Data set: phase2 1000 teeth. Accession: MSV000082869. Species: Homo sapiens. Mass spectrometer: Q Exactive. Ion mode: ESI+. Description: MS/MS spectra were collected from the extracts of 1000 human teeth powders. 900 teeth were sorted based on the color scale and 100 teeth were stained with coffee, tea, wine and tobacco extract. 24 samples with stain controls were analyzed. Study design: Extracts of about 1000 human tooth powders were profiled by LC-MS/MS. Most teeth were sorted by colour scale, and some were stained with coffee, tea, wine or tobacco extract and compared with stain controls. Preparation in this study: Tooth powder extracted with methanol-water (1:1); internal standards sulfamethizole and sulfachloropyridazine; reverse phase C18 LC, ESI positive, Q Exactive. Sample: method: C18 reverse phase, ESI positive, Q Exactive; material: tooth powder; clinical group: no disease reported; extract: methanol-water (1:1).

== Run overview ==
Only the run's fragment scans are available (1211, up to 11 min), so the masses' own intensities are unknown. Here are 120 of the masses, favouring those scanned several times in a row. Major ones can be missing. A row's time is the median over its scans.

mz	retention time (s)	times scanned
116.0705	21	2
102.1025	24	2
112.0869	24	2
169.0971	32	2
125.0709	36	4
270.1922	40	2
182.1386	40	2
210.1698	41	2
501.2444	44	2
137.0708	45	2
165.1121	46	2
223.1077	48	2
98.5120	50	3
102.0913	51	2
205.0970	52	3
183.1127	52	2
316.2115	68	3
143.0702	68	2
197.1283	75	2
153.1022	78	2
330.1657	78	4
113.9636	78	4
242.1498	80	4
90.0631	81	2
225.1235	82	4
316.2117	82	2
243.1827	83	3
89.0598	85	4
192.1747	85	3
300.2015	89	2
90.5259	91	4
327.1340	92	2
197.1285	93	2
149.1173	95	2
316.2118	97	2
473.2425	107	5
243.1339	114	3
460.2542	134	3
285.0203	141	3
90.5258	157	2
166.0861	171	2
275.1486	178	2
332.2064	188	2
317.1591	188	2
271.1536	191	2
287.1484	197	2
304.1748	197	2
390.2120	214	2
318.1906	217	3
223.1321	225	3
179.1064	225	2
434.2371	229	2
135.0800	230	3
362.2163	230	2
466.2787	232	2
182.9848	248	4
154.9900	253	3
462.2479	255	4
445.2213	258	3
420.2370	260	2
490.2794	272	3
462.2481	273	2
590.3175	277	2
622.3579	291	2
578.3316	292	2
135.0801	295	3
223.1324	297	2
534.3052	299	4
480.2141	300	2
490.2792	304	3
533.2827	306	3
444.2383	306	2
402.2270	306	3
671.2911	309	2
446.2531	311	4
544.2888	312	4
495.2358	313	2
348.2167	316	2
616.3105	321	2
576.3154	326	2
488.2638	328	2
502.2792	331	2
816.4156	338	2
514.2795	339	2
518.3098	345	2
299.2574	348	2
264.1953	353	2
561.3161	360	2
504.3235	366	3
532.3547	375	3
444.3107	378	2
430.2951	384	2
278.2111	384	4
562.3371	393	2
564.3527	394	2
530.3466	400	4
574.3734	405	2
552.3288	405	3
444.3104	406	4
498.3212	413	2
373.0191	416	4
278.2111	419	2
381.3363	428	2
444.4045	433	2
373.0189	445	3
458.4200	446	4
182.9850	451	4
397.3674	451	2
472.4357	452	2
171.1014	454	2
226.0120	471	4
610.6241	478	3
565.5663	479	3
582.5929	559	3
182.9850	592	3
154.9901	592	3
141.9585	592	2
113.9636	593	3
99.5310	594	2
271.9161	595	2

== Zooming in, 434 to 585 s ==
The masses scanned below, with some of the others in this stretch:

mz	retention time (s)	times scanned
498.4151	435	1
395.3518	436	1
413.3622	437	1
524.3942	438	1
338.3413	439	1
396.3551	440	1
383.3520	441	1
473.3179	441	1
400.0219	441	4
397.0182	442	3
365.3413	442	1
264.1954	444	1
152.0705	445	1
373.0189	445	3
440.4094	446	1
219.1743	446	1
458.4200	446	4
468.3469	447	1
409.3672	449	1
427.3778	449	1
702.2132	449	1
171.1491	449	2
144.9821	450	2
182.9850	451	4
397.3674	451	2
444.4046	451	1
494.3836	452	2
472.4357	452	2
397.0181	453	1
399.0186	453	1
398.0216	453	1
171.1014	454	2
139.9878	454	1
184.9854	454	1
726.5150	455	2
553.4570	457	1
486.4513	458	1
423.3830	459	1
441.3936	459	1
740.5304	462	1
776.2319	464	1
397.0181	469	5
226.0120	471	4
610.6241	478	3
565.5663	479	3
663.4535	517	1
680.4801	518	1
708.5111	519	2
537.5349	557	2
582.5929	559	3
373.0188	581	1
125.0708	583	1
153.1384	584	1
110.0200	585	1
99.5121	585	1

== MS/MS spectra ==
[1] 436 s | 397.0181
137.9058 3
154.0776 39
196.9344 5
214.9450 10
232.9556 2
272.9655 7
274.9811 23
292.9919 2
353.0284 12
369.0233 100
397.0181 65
Neutral losses: CO to 369.0233, CO2 to 353.0284. Tentative formulas, best first: C19H14BrN2O3+ 0.13.

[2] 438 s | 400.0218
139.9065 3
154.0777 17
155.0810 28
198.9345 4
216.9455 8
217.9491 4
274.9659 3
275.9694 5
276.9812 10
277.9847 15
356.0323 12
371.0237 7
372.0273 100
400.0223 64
Neutral losses: CO to 372.0273, CO2 to 356.0323.

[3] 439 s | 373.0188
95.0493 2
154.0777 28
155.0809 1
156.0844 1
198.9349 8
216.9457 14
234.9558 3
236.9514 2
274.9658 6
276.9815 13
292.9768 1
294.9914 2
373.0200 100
Likely inorganic or metal-containing ion. Confidence 0.80.

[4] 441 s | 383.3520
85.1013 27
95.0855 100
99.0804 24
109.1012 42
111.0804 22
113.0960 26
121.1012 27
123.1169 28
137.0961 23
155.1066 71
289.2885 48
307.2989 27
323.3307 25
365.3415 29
C24H47O3+; most likely C24H46O3 as [M+H]+. No structure assigned. Confidence 0.78.
Fragment ions:
  85.1013 C6H13+
  95.0855 C7H11+
  99.0804 C6H11O+
  109.1012 C8H13+
  111.0804 C7H11O+
  113.0960 C7H13O+
  121.1012 C9H13+
  123.1169 C9H15+
  137.0961 C9H13O+
  155.1066 C9H15O2+
  289.2885 C21H37+
  307.2989 C21H39O+ (C3H8O2 lost)
  323.3307 C22H43O+ (C2H4O2 lost)
  365.3415 C24H45O2+ (H2O lost)

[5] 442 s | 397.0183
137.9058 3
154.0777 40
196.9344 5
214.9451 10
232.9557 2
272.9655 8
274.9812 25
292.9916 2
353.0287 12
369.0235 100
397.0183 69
Neutral losses: CO to 369.0235, CO2 to 353.0287. Tentative formulas, best first: C16H15BrFN2O4+ 0.09.

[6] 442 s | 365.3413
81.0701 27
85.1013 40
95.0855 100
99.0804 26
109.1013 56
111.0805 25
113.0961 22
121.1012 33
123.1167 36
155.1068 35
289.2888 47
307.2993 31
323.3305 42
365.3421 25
Appears at about the same time as scan 4, and together they fit one molecule, C24H46O3, as [M+H]+ there and [M+H-H2O]+ here. That would make the ion C24H45O2+.
Fragment ions:
  81.0701 C6H9+
  85.1013 C6H13+
  95.0855 C7H11+
  99.0804 C6H11O+
  109.1013 C8H13+
  111.0805 C7H11O+
  113.0961 C7H13O+
  121.1012 C9H13+
  123.1167 C9H15+
  155.1068 C9H15O2+
  289.2888 C21H37+ (C3H8O2 lost)
  307.2993 C21H39O+ (C3H6O lost)
  323.3305 C22H43O+ (C2H2O lost)
  365.3421 C24H45O2+ (precursor)

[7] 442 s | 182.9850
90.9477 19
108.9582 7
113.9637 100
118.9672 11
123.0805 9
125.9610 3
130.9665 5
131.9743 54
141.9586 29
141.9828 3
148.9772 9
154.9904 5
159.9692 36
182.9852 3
Likely inorganic or metal-containing ion. Confidence 0.80.

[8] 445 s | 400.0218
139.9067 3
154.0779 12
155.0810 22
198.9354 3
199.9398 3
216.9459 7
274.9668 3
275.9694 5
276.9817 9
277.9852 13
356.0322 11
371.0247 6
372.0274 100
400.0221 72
Neutral losses: CO to 372.0274, CO2 to 356.0322.

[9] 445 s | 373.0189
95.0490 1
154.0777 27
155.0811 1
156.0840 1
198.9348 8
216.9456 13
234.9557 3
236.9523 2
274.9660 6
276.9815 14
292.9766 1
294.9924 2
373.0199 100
Likely inorganic or metal-containing ion. Confidence 0.80.

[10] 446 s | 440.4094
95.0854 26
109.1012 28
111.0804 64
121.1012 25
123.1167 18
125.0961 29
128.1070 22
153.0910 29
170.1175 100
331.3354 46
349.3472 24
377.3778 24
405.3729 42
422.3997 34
C27H54NO3+; most likely C27H53NO3 as [M+H]+. No structure assigned. Confidence 0.84.
Fragment ions:
  95.0854 C7H11+
  109.1012 C8H13+
  111.0804 C7H11O+
  121.1012 C9H13+
  123.1167 C9H15+
  125.0961 C8H13O+
  128.1070 C7H14NO+
  153.0910 C9H13O2+
  170.1175 C9H16NO2+
  331.3354 C24H43+
  349.3472 C24H45O+ (C3H9NO2 lost)
  377.3778 C26H49O+ (CH5NO2 lost)
  405.3729 C27H49O2+ (H2O + NH3 lost)
  422.3997 C27H52NO2+ (H2O lost)

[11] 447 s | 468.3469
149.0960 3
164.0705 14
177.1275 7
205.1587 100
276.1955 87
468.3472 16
C30H46NO3+; most likely C30H45NO3 as [M+H]+. No structure assigned. Confidence 0.94. Class: Benzene and substituted derivatives.
Fragment ions:
  164.0705 C9H10NO2+
  177.1275 C12H17O+
  205.1587 C14H21O+
  276.1955 C17H26NO2+
  468.3472 C30H46NO3+ (precursor)

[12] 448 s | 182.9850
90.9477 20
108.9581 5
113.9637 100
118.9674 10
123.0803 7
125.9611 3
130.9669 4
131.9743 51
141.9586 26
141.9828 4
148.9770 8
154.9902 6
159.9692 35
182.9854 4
Likely inorganic or metal-containing ion. Confidence 0.80.

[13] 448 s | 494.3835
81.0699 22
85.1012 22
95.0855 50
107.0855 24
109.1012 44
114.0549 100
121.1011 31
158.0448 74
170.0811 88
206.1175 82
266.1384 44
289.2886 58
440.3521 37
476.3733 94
C29H52NO5+; most likely C29H51NO5 as [M+H]+. No structure assigned. Confidence 0.86.
Fragment ions:
  81.0699 C6H9+
  85.1012 C6H13+
  95.0855 C7H11+
  107.0855 C8H11+
  109.1012 C8H13+
  114.0549 C5H8NO2+
  121.1011 C9H13+
  158.0448 C6H8NO4+
  170.0811 C8H12NO3+
  206.1175 C12H16NO2+
  266.1384 C14H20NO4+
  289.2886 C21H37+
  440.3521 C29H46NO2+ (3 H2O lost)
  476.3733 C29H50NO4+ (H2O lost)

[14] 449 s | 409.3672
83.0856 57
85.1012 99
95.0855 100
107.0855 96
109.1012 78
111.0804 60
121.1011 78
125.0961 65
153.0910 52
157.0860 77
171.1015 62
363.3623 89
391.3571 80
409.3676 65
Ion formula C26H49O3+; adduct and structure open. Confidence 0.98.
Fragment ions:
  83.0856 C6H11+
  85.1012 C6H13+
  95.0855 C7H11+
  107.0855 C8H11+
  109.1012 C8H13+
  111.0804 C7H11O+
  121.1011 C9H13+
  125.0961 C8H13O+
  153.0910 C9H13O2+
  157.0860 C8H13O3+
  171.1015 C9H15O3+
  363.3623 C25H47O+ (CH2O2 lost)
  391.3571 C26H47O2+ (H2O lost)
  409.3676 C26H49O3+ (precursor)

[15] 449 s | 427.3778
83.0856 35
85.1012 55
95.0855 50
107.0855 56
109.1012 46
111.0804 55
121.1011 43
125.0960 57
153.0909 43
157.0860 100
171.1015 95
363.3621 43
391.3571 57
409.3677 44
C26H51O4+; most likely C26H50O4 as [M+H]+. No structure assigned. Confidence 0.93.
Fragment ions:
  83.0856 C6H11+
  85.1012 C6H13+
  95.0855 C7H11+
  107.0855 C8H11+
  109.1012 C8H13+
  111.0804 C7H11O+
  121.1011 C9H13+
  125.0960 C8H13O+
  153.0909 C9H13O2+
  157.0860 C8H13O3+
  171.1015 C9H15O3+
  363.3621 C25H47O+ (CH2O2 + H2O lost)
  391.3571 C26H47O2+ (2 H2O lost)
  409.3677 C26H49O3+ (H2O lost)

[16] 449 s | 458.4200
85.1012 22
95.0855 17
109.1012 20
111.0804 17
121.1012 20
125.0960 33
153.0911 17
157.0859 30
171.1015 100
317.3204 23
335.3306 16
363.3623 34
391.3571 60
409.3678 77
C27H56NO4+; most likely C27H52O4 as [M+NH4]+. No structure assigned. Confidence 0.99.
Fragment ions:
  85.1012 C6H13+
  95.0855 C7H11+
  109.1012 C8H13+
  111.0804 C7H11O+
  121.1012 C9H13+
  125.0960 C8H13O+
  153.0911 C9H13O2+
  157.0859 C8H13O3+
  171.1015 C9H15O3+
  363.3623 C25H47O+
  391.3571 C26H47O2+
  409.3678 C26H49O3+

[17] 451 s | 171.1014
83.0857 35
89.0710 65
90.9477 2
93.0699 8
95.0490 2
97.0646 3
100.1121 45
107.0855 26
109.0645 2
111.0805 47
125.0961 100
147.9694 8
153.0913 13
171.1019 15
C9H15O3+; most likely C9H14O3 as [M+H]+. No structure assigned. Confidence 0.89.
Fragment ions:
  83.0857 C6H11+ (C3H4O3 lost)
  93.0699 C7H9+ (C2H6O3 lost)
  107.0855 C8H11+ (CH2O2 + H2O lost)
  111.0805 C7H11O+ (C2H4O2 lost)
  125.0961 C8H13O+ (CH2O2 lost)
  153.0913 C9H13O2+ (H2O lost)
  171.1019 C9H15O3+ (precursor)

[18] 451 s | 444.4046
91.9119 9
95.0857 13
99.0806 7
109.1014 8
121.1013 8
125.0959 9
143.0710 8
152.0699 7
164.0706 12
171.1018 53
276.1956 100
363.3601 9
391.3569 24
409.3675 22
Appears at about the same time as scan 15, and together they fit one molecule, C26H50O4, as [M+H]+ there and [M+NH4]+ here. The ion is then C26H54NO4+.

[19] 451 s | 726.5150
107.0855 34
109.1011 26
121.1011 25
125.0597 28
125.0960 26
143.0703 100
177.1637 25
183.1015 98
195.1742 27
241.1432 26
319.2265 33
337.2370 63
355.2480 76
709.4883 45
Ion formula C40H72NO10+; adduct and structure open. Confidence 0.98.
Fragment ions:
  107.0855 C8H11+
  109.1011 C8H13+
  121.1011 C9H13+
  125.0597 C7H9O2+
  125.0960 C8H13O+
  143.0703 C7H11O3+
  177.1637 C13H21+
  183.1015 C10H15O3+
  195.1742 C13H23O+
  241.1432 C13H21O4+
  319.2265 C20H31O3+
  337.2370 C20H33O4+
  355.2480 C20H35O5+
  709.4883 C40H69O10+ (NH3 lost)

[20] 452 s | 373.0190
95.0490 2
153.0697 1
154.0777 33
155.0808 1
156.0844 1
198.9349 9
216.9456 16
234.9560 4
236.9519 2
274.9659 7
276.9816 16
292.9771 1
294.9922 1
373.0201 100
Likely inorganic or metal-containing ion. Confidence 0.80.

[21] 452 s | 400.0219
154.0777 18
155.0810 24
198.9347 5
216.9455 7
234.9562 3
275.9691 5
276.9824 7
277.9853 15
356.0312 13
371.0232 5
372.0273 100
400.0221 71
Neutral losses: CO to 372.0273, CO2 to 356.0312.

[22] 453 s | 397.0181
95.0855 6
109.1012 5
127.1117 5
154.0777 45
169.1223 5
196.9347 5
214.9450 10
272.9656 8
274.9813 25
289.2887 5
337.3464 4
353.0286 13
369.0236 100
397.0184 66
Neutral losses: CO to 369.0236, CO2 to 353.0286. Fragments with one fitting formula: 95.0855 C7H11+. Tentative formulas, best first: C19H14BrN2O3+ 0.08.

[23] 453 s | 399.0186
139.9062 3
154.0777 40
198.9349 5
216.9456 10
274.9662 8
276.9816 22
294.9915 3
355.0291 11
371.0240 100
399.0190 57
Neutral losses: CO to 371.0240, CO2 to 355.0291. Tentative formulas, best first: C15H16BrN2O6+ 0.14.

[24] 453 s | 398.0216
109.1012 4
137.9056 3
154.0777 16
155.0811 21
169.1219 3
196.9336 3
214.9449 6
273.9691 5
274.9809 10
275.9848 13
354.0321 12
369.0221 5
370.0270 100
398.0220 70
Neutral losses: CO to 370.0270, CO2 to 354.0321.

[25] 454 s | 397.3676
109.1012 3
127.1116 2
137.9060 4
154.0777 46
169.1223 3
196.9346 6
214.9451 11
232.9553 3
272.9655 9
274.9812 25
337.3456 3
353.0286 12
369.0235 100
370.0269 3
Tentative composition C25H49O3+. A better scan would help confirm this. Much of the strong signal is not assigned to this ion.

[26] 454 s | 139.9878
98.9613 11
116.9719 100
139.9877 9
Likely inorganic or metal-containing ion. Confidence 0.80.

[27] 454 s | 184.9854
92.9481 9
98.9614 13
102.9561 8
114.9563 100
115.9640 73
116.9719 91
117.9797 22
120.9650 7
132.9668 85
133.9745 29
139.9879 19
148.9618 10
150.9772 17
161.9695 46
Likely inorganic or metal-containing ion. Confidence 0.80.

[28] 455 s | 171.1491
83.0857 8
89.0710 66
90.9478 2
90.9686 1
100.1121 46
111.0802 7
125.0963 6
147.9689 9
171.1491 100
C9H19N2O+; most likely C9H18N2O as [M+H]+. No structure assigned. Confidence 0.98.
Ranked candidates for C9H18N2O [M+H]+:
  1-Cyclohexyl-3-ethylurea, CCNC(=O)NC1CCCCC1, p=24%
  2-amino-N-cyclohexylpropanamide, CC(N)C(=O)NC1CCCCC1, p=7%
  none of these, p=69%
Fragment ions:
  83.0857 C6H11+ (C3H8N2O lost)
  89.0710 C3H9N2O+ (C6H10 lost)
  100.1121 C6H14N+ (C3H5NO lost)
  111.0802 C7H11O+ (C2H8N2 lost)
  125.0963 C8H13O+ (CH6N2 lost)
  171.1491 C9H19N2O+ (precursor)

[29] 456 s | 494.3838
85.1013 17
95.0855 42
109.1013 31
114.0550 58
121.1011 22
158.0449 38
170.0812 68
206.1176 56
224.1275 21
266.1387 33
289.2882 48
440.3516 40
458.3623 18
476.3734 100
C29H52NO5+; most likely C29H51NO5 as [M+H]+. No structure assigned. Confidence 0.86.
Fragment ions:
  85.1013 C6H13+
  95.0855 C7H11+
  109.1013 C8H13+
  114.0550 C5H8NO2+
  121.1011 C9H13+
  158.0449 C6H8NO4+
  170.0812 C8H12NO3+
  206.1176 C12H16NO2+
  224.1275 C12H18NO3+
  266.1387 C14H20NO4+
  289.2882 C21H37+
  440.3516 C29H46NO2+ (3 H2O lost)
  458.3623 C29H48NO3+ (2 H2O lost)
  476.3734 C29H50NO4+ (H2O lost)

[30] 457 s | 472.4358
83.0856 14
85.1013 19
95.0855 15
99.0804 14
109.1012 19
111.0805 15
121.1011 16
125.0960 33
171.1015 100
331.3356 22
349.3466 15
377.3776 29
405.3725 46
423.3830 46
C28H58NO4+; most likely C28H54O4 as [M+NH4]+. No structure assigned. Confidence 0.99. Class: Fatty Acyls.
Fragment ions:
  83.0856 C6H11+
  85.1013 C6H13+
  95.0855 C7H11+
  99.0804 C6H11O+
  109.1012 C8H13+
  111.0805 C7H11O+
  121.1011 C9H13+
  125.0960 C8H13O+
  171.1015 C9H15O3+
  377.3776 C26H49O+
  405.3725 C27H49O2+
  423.3830 C27H51O3+

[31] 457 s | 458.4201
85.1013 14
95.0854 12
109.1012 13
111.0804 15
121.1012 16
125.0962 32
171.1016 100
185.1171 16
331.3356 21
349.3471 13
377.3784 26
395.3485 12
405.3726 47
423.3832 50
C27H56NO4+; most likely C27H52O4 as [M+NH4]+. No structure assigned. Confidence 0.97.
Fragment ions:
  85.1013 C6H13+
  95.0854 C7H11+
  109.1012 C8H13+
  111.0804 C7H11O+
  121.1012 C9H13+
  125.0962 C8H13O+
  171.1016 C9H15O3+
  185.1171 C10H17O3+
  331.3356 C24H43+
  349.3471 C24H45O+
  377.3784 C26H49O+
  405.3726 C27H49O2+ (2 H2O + NH3 lost)
  423.3832 C27H51O3+ (H2O + NH3 lost)

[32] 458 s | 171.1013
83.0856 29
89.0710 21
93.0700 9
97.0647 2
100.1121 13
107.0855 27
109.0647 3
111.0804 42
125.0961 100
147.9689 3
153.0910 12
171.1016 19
Ion formula C9H15O3+; adduct and structure open. Confidence 1.00.
Fragment ions:
  83.0856 C6H11+ (C3H4O3 lost)
  93.0700 C7H9+ (C2H6O3 lost)
  107.0855 C8H11+ (CH2O2 + H2O lost)
  111.0804 C7H11O+ (C2H4O2 lost)
  125.0961 C8H13O+ (CH2O2 lost)
  153.0910 C9H13O2+ (H2O lost)
  171.1016 C9H15O3+ (precursor)

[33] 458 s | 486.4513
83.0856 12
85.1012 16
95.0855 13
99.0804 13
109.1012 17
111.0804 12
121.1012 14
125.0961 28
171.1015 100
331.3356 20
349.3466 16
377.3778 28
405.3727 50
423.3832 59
C29H60NO4+; most likely C29H56O4 as [M+NH4]+. No structure assigned. Confidence 0.97. Class: Fatty Acyls.
Fragment ions:
  83.0856 C6H11+
  85.1012 C6H13+
  95.0855 C7H11+
  99.0804 C6H11O+
  109.1012 C8H13+
  111.0804 C7H11O+
  121.1012 C9H13+
  125.0961 C8H13O+
  171.1015 C9H15O3+
  377.3778 C26H49O+
  405.3727 C27H49O2+
  423.3832 C27H51O3+

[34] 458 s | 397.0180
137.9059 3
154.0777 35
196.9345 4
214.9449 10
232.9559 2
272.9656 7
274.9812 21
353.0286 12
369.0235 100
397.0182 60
Neutral losses: CO to 369.0235, CO2 to 353.0286. Tentative formulas, best first: C19H14BrN2O3+ 0.13.

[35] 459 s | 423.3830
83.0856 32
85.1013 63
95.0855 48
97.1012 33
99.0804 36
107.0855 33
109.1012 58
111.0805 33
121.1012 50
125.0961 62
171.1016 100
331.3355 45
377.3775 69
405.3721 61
Ion formula C27H51O3+; adduct and structure open. Confidence 0.93.
Fragment ions:
  83.0856 C6H11+
  85.1013 C6H13+
  95.0855 C7H11+
  97.1012 C7H13+
  99.0804 C6H11O+
  107.0855 C8H11+
  109.1012 C8H13+
  111.0805 C7H11O+
  121.1012 C9H13+
  125.0961 C8H13O+
  171.1016 C9H15O3+
  331.3355 C24H43+ (C3H8O3 lost)
  377.3775 C26H49O+ (CH2O2 lost)
  405.3721 C27H49O2+ (H2O lost)

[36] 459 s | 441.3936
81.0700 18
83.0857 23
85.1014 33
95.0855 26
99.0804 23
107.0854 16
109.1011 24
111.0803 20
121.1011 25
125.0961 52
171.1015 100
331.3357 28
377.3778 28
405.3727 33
C27H53O4+; most likely C27H52O4 as [M+H]+. No structure assigned. Confidence 0.95.
Fragment ions:
  81.0700 C6H9+
  83.0857 C6H11+
  85.1014 C6H13+
  95.0855 C7H11+
  99.0804 C6H11O+
  107.0854 C8H11+
  109.1011 C8H13+
  111.0803 C7H11O+
  121.1011 C9H13+
  125.0961 C8H13O+
  171.1015 C9H15O3+
  331.3357 C24H43+
  377.3778 C26H49O+ (CH2O2 + H2O lost)
  405.3727 C27H49O2+ (2 H2O lost)

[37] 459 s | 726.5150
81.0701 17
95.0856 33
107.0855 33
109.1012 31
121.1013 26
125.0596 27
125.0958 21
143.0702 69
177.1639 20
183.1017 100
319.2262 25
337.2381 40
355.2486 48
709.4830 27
C40H72NO10+; most likely C40H68O10 as [M+NH4]+. No structure assigned. Confidence 0.97.
Fragment ions:
  81.0701 C6H9+
  95.0856 C7H11+
  107.0855 C8H11+
  109.1012 C8H13+
  121.1013 C9H13+
  125.0596 C7H9O2+
  125.0958 C8H13O+
  143.0702 C7H11O3+
  177.1639 C13H21+
  183.1017 C10H15O3+
  319.2262 C20H31O3+
  337.2381 C20H33O4+
  355.2486 C20H35O5+

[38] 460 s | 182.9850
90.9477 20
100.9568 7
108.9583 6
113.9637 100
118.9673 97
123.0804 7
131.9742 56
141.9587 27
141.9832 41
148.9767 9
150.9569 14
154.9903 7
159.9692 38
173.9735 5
Likely iron adduct ion: FeC5H7N2O2+. A better scan would help confirm this. Confidence 0.91.

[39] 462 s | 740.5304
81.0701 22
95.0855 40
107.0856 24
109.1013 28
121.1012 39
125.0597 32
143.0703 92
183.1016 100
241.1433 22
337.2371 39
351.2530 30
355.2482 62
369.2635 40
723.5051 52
C41H74NO10+; most likely C41H70O10 as [M+NH4]+. No structure assigned. Confidence 0.99.
Fragment ions:
  81.0701 C6H9+
  95.0855 C7H11+
  107.0856 C8H11+
  109.1013 C8H13+
  121.1012 C9H13+
  125.0597 C7H9O2+
  143.0703 C7H11O3+
  183.1016 C10H15O3+
  241.1433 C13H21O4+
  337.2371 C20H33O4+
  351.2530 C21H35O4+
  355.2482 C20H35O5+
  369.2635 C21H37O5+
  723.5051 C41H71O10+ (NH3 lost)

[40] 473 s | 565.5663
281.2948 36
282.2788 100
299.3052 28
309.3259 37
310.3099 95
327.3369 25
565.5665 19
Ion formula C36H73N2O2+; adduct and structure open. Confidence 1.00. Class: Fatty Acyls.
Fragment ions:
  281.2948 C18H37N2+
  282.2788 C18H36NO+
  299.3052 C18H39N2O+
  309.3259 C20H41N2+
  310.3099 C20H40NO+
  327.3369 C20H43N2O+
  565.5665 C36H73N2O2+ (precursor)

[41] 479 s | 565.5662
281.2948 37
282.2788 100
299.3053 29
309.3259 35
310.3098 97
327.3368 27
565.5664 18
Ion formula C36H73N2O2+; adduct and structure open. Confidence 1.00. Class: Fatty Acyls.
Fragment ions:
  281.2948 C18H37N2+
  282.2788 C18H36NO+
  299.3053 C18H39N2O+
  309.3259 C20H41N2+
  310.3098 C20H40NO+
  327.3368 C20H43N2O+
  565.5664 C36H73N2O2+ (precursor)

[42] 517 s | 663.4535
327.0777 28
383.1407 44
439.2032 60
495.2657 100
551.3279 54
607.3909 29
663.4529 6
Level 2: Tris(2,4-di-tert-butylphenyl)phosphate | C42H63O4P | [M+H]+ | CC(C)(C)c1ccc(OP(=O)(Oc2ccc(C(C)(C)C)cc2C(C)(C)C)Oc2ccc(C(C)(C)C)cc2C(C)(C)C)c(C(C)(C)C)c1. Class: Organic phosphoric acids and derivatives.
Fragment ions:
  383.1407 C22H24O4P+
  439.2032 C26H32O4P+
  495.2657 C30H40O4P+
  551.3279 C34H48O4P+
  607.3909 C38H56O4P+ (C4H8 lost)
  663.4529 C42H64O4P+ (precursor)

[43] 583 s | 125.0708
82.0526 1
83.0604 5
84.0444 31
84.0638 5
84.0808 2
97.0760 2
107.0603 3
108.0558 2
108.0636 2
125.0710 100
Ion formula C6H9N2O+; adduct and structure open. Confidence 1.00.
Fragment ions:
  83.0604 C4H7N2+ (C2H2O lost)
  84.0444 C4H6NO+ (C2H3N lost)
  97.0760 C5H9N2+ (CO lost)
  107.0603 C6H7N2+ (H2O lost)
  125.0710 C6H9N2O+ (precursor)

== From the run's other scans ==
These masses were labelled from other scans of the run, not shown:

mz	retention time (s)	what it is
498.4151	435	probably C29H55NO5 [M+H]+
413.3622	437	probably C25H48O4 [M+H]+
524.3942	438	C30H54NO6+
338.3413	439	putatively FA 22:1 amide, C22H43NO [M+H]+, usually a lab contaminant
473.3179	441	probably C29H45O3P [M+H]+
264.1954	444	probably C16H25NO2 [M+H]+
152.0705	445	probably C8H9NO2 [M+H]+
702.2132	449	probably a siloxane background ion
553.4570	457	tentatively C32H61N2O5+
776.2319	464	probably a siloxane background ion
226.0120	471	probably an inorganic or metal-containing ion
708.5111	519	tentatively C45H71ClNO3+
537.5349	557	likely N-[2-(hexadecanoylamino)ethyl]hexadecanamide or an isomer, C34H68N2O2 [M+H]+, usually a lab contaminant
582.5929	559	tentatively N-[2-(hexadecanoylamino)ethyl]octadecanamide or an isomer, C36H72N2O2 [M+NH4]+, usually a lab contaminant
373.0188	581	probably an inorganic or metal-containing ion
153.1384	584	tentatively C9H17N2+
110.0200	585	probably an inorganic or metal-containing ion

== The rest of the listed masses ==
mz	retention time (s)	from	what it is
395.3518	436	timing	probably [M+H-H2O]+ of the molecule that gives 413.3622 (C25H48O4)
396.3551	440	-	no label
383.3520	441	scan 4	probably C24H46O3 [M+H]+
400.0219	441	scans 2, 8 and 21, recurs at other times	no label (perhaps background, or a peak's tail)
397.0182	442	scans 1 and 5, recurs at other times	no label (perhaps background, or a peak's tail)
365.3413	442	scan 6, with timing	probably [M+H-H2O]+ of the molecule that gives 383.3520 (C24H46O3)
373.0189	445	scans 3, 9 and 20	probably an inorganic or metal-containing ion
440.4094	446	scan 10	probably C27H53NO3 [M+H]+
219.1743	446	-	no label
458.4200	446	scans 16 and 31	probably C27H52O4 [M+NH4]+
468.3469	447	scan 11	probably C30H45NO3 [M+H]+
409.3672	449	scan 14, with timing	probably [M+H-H2O]+ of the molecule that gives 427.3778 (C26H50O4)
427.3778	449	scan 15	probably C26H50O4 [M+H]+
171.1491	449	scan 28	probably C9H18N2O [M+H]+
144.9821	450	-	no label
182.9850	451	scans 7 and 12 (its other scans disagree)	probably an inorganic or metal-containing ion
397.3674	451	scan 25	tentatively C25H49O3+ (the spectrum may be mixed)
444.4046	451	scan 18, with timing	probably [M+NH4]+ of the molecule that gives 427.3778 (C26H50O4)
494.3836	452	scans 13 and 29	probably C29H51NO5 [M+H]+
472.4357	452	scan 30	probably C28H54O4 [M+NH4]+
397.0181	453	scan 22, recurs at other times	no label (perhaps background, or a peak's tail)
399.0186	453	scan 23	no label
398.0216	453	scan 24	no label
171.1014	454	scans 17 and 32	probably C9H14O3 [M+H]+
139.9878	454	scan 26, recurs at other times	probably an inorganic or metal-containing ion (perhaps background, or a peak's tail)
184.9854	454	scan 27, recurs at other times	probably an inorganic or metal-containing ion (perhaps background, or a peak's tail)
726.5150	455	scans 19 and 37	probably C40H68O10 [M+NH4]+
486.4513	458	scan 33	probably C29H56O4 [M+NH4]+
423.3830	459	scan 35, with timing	probably [M+H-H2O]+ of the molecule that gives 441.3936 (C27H52O4)
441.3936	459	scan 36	probably C27H52O4 [M+H]+
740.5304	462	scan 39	probably C41H70O10 [M+NH4]+
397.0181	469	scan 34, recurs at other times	no label (perhaps background, or a peak's tail)
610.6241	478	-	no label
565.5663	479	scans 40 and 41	C36H73N2O2+
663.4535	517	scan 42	putatively Tris(2,4-di-tert-butylphenyl)phosphate, C42H63O4P [M+H]+, usually a lab contaminant
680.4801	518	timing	probably [M+NH4]+ of the molecule that gives 663.4535 (putatively Tris(2,4-di-tert-butylphenyl)phosphate), usually a lab contaminant
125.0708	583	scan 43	C6H9N2O+
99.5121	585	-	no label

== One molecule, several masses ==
- At 437 s, 2 masses probably come from one molecule, C25H48O4: 413.3622 [M+H]+ and 395.3518 [M+H-H2O]+.
- At 441 s, 2 masses probably come from one molecule, C24H46O3: 383.3520 [M+H]+ and 365.3413 [M+H-H2O]+.
- At 449 s, 3 masses probably come from one molecule, C26H50O4: 427.3778 [M+H]+, 444.4046 [M+NH4]+ and 409.3672 [M+H-H2O]+.
- At 459 s, 2 masses probably come from one molecule, C27H52O4: 441.3936 [M+H]+ and 423.3830 [M+H-H2O]+.
- At 517 s, 2 masses probably come from one molecule, putatively Tris(2,4-di-tert-butylphenyl)phosphate (C42H63O4P), usually a lab contaminant: 663.4535 [M+H]+ and 680.4801 [M+NH4]+.